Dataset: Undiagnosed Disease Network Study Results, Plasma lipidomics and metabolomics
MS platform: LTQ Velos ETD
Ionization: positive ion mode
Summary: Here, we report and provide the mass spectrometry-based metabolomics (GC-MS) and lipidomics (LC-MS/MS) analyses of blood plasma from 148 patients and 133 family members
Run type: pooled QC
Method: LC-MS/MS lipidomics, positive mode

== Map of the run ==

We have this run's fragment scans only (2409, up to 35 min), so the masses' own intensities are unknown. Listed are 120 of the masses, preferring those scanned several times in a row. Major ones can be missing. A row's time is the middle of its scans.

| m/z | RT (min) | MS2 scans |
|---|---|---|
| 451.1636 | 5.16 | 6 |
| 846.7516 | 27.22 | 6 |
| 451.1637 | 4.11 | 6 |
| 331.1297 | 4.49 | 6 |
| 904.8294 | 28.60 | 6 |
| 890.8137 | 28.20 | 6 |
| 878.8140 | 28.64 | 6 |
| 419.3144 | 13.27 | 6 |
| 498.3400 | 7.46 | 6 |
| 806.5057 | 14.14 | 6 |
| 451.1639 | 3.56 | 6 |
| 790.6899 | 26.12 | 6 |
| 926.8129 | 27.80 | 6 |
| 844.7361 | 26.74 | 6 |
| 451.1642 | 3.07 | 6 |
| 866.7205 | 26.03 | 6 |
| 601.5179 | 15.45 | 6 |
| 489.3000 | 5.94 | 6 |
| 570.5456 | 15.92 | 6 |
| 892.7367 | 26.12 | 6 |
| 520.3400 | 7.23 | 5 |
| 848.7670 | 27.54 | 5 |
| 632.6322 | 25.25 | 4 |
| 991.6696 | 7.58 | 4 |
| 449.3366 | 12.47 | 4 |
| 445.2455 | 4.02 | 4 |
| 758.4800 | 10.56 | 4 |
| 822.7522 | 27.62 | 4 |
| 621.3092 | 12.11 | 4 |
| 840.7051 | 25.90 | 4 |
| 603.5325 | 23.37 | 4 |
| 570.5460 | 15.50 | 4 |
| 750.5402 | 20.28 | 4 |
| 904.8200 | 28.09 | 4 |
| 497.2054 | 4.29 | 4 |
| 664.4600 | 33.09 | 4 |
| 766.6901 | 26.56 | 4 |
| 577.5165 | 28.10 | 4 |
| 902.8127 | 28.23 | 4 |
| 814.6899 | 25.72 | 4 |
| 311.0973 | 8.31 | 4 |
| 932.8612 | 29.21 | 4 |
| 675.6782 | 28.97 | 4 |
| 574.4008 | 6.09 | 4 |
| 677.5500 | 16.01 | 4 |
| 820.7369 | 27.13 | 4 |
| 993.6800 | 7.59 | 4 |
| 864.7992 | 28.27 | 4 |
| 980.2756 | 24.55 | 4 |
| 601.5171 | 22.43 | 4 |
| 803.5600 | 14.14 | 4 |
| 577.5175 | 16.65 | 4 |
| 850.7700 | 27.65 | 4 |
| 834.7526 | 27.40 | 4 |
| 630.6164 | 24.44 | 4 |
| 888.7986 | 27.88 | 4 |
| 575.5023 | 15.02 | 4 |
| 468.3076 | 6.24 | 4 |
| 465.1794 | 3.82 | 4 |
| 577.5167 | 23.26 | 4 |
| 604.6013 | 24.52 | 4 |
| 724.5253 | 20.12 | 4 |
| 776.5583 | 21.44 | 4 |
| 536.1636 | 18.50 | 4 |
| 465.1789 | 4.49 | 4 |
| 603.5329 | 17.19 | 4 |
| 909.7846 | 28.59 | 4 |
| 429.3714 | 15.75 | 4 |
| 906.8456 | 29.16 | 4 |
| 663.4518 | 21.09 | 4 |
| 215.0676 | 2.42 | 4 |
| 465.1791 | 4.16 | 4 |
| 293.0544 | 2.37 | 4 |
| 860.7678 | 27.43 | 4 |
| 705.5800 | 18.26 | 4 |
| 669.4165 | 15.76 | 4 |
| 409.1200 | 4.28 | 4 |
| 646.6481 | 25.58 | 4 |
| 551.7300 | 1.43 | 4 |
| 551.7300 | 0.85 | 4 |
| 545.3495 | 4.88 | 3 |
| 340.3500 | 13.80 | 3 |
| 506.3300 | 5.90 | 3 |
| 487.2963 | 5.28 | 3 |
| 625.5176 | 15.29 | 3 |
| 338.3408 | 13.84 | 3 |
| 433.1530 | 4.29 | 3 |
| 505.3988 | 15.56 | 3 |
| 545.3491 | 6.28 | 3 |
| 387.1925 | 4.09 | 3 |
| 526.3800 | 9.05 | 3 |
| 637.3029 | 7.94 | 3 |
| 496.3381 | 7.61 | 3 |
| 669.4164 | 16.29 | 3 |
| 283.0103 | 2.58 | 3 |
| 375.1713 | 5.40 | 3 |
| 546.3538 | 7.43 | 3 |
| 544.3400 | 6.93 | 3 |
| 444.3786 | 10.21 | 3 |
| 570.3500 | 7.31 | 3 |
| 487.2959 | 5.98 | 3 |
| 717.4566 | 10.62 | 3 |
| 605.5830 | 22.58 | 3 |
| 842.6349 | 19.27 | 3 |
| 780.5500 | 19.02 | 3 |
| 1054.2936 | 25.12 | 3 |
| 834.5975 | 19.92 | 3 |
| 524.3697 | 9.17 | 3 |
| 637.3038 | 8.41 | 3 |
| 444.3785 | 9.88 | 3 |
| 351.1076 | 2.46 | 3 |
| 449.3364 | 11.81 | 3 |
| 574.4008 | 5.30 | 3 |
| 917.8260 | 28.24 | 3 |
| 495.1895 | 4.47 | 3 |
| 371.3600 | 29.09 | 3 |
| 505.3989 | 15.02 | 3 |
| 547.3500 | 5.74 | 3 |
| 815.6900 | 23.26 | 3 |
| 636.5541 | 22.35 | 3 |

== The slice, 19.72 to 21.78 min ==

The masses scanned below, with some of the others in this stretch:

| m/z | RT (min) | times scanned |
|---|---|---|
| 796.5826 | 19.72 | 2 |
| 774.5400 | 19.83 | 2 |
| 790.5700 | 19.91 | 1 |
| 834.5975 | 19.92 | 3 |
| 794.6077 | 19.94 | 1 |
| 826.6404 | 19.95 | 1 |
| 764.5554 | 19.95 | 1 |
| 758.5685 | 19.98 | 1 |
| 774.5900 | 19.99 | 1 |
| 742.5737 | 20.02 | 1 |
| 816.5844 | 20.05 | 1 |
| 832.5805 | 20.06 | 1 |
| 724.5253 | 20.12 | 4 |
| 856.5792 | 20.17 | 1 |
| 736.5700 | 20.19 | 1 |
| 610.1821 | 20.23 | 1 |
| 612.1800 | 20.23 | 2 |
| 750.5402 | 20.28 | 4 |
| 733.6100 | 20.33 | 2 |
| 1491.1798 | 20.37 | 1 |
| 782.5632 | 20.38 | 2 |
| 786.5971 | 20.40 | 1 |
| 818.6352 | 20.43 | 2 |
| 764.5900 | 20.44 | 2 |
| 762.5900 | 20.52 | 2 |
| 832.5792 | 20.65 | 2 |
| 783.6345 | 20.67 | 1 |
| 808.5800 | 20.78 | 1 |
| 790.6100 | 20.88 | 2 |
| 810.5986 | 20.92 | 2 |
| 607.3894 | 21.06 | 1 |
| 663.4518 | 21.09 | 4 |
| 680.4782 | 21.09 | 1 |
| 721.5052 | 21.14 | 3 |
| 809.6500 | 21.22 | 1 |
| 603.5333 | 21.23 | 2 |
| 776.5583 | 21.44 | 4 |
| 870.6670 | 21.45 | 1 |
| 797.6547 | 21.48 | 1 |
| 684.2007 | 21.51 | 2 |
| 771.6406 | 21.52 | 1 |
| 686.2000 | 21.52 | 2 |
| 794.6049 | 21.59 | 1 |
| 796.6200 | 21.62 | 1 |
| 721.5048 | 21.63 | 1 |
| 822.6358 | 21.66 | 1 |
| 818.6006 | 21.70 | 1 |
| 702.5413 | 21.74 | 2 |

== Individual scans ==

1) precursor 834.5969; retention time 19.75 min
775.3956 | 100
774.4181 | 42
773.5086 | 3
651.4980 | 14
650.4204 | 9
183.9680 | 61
Ion formula probably C48H85NO8P+. Much of the strong signal is not assigned to this ion.

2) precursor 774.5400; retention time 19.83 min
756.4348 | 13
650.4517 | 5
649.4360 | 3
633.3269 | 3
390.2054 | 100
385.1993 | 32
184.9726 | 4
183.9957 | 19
Ion formula C45H77NO7P+; adduct and structure open. This scan alone may not settle the call. Estimated probability 0.97.
Fragment ions:
- m/z 390.2054 C25H28NO3+
- m/z 650.4517 C37H65NO6P+

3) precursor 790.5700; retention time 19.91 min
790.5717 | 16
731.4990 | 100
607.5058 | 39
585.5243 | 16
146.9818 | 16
Ion C44H82NNaO7P+, likely [M+Na]+ of C44H82NO7P; structure open. Estimated probability 0.77.
Fragment ions:
- m/z 146.9818 C2H5NaO4P+
- m/z 585.5243 C39H69O3+
- m/z 731.4990 C41H73NaO7P+ loss of C3H9N
- m/z 790.5717 C44H82NNaO7P+ (precursor)

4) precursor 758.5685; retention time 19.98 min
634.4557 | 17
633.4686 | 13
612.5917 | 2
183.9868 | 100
Ion formula probably C42H81NO8P+.

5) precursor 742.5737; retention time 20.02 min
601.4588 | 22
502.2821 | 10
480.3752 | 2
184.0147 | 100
Tentatively the lipid PC O-34:3 (C42H80NO7P, [M+H]+). This scan alone may not settle the call. Estimated probability 0.64.
Fragment ions:
- m/z 184.0147 C7H7NO3P+
- m/z 601.4588 C34H66O6P+

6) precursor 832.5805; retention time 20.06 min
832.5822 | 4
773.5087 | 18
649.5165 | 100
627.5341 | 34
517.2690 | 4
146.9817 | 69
Tentatively the lipid PC 38:4 (C46H84NO8P, [M+Na]+). Estimated probability 0.50.
Fragment ions:
- m/z 146.9817 C2H5NaO4P+
- m/z 517.2690 C27H43NaO6P+
- m/z 773.5087 C43H75NaO8P+ loss of C3H9N
- m/z 832.5822 C46H84NNaO8P+ (precursor)

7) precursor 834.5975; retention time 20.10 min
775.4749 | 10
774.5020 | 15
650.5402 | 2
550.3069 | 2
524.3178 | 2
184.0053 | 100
Ion formula probably C48H85NO8P+. This scan alone may not settle the call. Much of the strong signal is not assigned to this ion.

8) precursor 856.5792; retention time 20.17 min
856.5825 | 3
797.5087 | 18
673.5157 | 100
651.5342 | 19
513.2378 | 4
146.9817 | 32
Tentatively the lipid PC 40:6 (C48H84NO8P, [M+Na]+). Estimated probability 0.61.
Fragment ions:
- m/z 146.9817 C2H5NaO4P+
- m/z 797.5087 C45H75NaO8P+ loss of C3H9N
- m/z 856.5825 C48H84NNaO8P+ (precursor)

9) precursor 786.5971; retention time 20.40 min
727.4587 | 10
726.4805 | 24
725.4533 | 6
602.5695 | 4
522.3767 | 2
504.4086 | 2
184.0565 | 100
Ion formula probably C44H85NO8P+.

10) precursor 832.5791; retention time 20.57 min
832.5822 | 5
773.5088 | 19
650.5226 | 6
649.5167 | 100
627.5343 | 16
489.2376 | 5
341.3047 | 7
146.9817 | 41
Tentatively the lipid PC 38:4 (C46H84NO8P, [M+Na]+). Estimated probability 0.50.
Fragment ions:
- m/z 146.9817 C2H5NaO4P+
- m/z 341.3047 C21H41O3+
- m/z 489.2376 C25H39NaO6P+
- m/z 773.5088 C43H75NaO8P+ loss of C3H9N
- m/z 832.5822 C46H84NNaO8P+ (precursor)

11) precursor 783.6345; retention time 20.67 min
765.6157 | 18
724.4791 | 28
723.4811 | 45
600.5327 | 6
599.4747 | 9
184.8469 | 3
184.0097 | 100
Ion formula probably C45H88N2O6P+. This scan alone may not settle the call.

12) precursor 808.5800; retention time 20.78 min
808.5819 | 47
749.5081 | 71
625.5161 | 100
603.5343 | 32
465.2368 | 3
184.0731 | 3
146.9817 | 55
Ion formula probably C44H84NNaO8P+. Estimated probability 0.64. Class: Glycerophospholipids.
Fragment ions:
- m/z 146.9817 C2H5NaO4P+
- m/z 749.5081 C41H75NaO8P+ loss of C3H9N
- m/z 808.5819 C44H84NNaO8P+ (precursor)

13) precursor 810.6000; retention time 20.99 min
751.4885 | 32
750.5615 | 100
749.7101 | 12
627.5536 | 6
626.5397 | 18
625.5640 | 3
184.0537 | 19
Ion formula probably C46H85NO8P+. This scan alone may not settle the call.

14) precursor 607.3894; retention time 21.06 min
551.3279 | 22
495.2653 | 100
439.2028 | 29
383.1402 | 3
Ion C38H56O4P+, likely [M+H]+ of C38H55O4P; structure open. Estimated probability 0.88.
Fragment ions:
- m/z 439.2028 C26H32O4P+
- m/z 495.2653 C30H40O4P+
- m/z 551.3279 C34H48O4P+ loss of C4H8
Chance of each structure for C38H55O4P [M+H]+:
- CC(C)(C)c1ccc(OP(=O)(Oc2ccc(C(C)(C)C)cc2C(C)(C)C)Oc2ccc(C(C)(C)C)cc2C(C)(C)C)cc1 (in silico), p=16%
- (2-tert-butylphenyl) bis(2,4-ditert-butylphenyl) phosphate, CC(C)(C)c1ccc(OP(=O)(Oc2ccccc2C(C)(C)C)Oc2ccc(C(C)(C)C)cc2C(C)(C)C)c(C(C)(C)C)c1, p=4%
- none of these, p=80%

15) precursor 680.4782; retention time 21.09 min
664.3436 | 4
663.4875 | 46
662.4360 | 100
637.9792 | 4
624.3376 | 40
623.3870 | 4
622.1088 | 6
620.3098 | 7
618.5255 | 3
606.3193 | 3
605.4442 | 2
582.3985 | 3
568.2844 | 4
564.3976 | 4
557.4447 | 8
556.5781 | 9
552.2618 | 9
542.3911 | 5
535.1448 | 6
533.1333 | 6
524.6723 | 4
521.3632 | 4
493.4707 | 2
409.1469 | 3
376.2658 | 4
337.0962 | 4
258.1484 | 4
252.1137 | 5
Ion formula probably C42H67NO4P+. This ion alone may not settle the call. Much of the strong signal is not assigned to this ion.

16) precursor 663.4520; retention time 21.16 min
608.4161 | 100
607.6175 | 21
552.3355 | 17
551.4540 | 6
[M+H]+ of C42H63O4P, probably Tris(2,4-di-tert-butylphenyl)phosphate, CC(C)(C)c1ccc(OP(=O)(Oc2ccc(C(C)(C)C)cc2C(C)(C)C)Oc2ccc(C(C)(C)C)cc2C(C)(C)C)c(C(C)(C)C)c1. Estimated probability 0.78. Class: Organic phosphoric acids and derivatives. This scan alone may not settle the call.
Fragment ions:
- m/z 552.3355 C34H49O4P+•
Chance of each structure for C42H63O4P [M+H]+:
- Tris(2,4-di-tert-butylphenyl)phosphate, CC(C)(C)c1ccc(OP(=O)(Oc2ccc(C(C)(C)C)cc2C(C)(C)C)Oc2ccc(C(C)(C)C)cc2C(C)(C)C)c(C(C)(C)C)c1, p=78%
- none of these, p=22%

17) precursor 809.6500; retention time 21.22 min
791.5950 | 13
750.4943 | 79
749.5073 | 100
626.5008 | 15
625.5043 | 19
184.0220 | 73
Ion formula probably C47H90N2O6P+. This scan alone may not settle the call. Much of the strong signal is not assigned to this ion.

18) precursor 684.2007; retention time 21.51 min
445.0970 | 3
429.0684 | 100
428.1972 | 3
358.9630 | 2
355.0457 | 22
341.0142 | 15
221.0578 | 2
Likely siloxane background ion. This scan alone may not settle the call. Estimated probability 0.93.

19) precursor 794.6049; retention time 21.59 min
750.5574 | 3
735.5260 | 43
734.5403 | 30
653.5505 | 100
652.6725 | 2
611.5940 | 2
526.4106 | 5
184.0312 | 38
Ion C46H85NO7P+, likely [M+H]+ of C46H84NO7P; structure open. Estimated probability 0.78.
Fragment ions:
- m/z 653.5505 C43H73O4+

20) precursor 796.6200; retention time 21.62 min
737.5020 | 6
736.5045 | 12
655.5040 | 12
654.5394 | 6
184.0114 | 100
Ion formula probably C46H87NO7P+.

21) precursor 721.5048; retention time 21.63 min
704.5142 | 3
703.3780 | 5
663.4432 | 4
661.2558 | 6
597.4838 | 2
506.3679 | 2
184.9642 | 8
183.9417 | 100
Ion formula probably C38H73O12+. This scan alone may not settle the call. Much of the strong signal is not assigned to this ion.

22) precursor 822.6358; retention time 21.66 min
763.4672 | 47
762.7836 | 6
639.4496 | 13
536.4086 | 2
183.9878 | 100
Ion formula probably C48H89NO7P+. This scan alone may not settle the call.

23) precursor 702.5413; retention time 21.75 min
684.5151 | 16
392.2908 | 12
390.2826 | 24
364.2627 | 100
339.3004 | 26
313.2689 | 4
Ion formula C39H77NO7P+; adduct and structure open. This scan alone may not settle the call. Estimated probability 0.97.
Fragment ions:
- m/z 364.2627 C25H34NO+
- m/z 392.2908 C20H43NO4P+

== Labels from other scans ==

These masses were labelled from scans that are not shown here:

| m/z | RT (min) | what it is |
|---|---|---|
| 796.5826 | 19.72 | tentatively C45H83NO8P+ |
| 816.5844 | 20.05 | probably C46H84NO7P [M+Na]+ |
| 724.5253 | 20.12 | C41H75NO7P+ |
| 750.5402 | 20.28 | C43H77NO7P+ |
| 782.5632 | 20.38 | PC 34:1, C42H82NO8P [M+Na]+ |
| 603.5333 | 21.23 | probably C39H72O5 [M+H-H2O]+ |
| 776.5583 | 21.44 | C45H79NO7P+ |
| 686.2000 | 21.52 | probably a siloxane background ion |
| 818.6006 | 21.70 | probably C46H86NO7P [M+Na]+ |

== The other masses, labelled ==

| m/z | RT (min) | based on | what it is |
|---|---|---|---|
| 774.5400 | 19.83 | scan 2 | probably C45H77NO7P+ |
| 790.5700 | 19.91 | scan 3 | probably C44H82NO7P [M+Na]+ |
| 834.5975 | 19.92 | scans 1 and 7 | tentatively C48H85NO8P+ (the spectrum may be mixed) |
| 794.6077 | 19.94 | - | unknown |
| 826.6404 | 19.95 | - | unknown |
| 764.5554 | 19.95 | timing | probably [M+Na]+ of the molecule that gives 742.5737 (tentatively PC O-34:3) |
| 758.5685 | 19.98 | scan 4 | tentatively C42H81NO8P+ |
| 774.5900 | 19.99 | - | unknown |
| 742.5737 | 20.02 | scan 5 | tentatively PC O-34:3, C42H80NO7P [M+H]+ |
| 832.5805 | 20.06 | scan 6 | tentatively PC 38:4, C46H84NO8P [M+Na]+ |
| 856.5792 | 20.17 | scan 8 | tentatively PC 40:6, C48H84NO8P [M+Na]+ |
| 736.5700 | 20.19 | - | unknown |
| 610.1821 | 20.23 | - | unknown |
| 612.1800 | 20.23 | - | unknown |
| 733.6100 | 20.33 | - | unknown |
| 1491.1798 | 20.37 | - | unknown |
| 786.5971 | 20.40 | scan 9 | tentatively C44H85NO8P+ |
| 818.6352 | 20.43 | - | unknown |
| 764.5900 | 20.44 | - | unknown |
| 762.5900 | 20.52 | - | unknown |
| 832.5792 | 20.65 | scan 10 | tentatively PC 38:4, C46H84NO8P [M+Na]+ |
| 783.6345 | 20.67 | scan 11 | tentatively C45H88N2O6P+ |
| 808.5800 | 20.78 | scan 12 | tentatively C44H84NNaO8P+ |
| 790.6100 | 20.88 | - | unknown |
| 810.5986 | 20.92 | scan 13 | tentatively C46H85NO8P+ |
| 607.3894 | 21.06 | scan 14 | probably C38H55O4P [M+H]+ |
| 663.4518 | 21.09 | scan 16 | likely Tris(2,4-di-tert-butylphenyl)phosphate, C42H63O4P [M+H]+, usually a lab contaminant |
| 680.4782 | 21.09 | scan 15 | tentatively C42H67NO4P+ (the spectrum may be mixed) |
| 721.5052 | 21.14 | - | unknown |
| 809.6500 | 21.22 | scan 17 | tentatively C47H90N2O6P+ (the spectrum may be mixed) |
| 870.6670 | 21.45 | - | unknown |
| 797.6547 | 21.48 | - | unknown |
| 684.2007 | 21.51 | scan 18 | probably a siloxane background ion |
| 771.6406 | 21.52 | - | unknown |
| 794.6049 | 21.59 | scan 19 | probably C46H84NO7P [M+H]+ |
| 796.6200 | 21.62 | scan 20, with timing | probably [M+H]+ of the molecule that gives 818.6006 (C46H86NO7P) |
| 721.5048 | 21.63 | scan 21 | tentatively C38H73O12+ (the spectrum may be mixed) |
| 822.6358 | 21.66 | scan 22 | tentatively C48H89NO7P+ |
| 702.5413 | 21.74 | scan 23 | probably C39H77NO7P+ |

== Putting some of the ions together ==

- At 20.02 min, 2 masses probably come from one molecule, tentatively PC O-34:3 (C42H80NO7P): 742.5737 [M+H]+ and 764.5554 [M+Na]+.
- At 21.70 min, 2 masses probably come from one molecule, C46H86NO7P: 818.6006 [M+Na]+ and 796.6200 [M+H]+.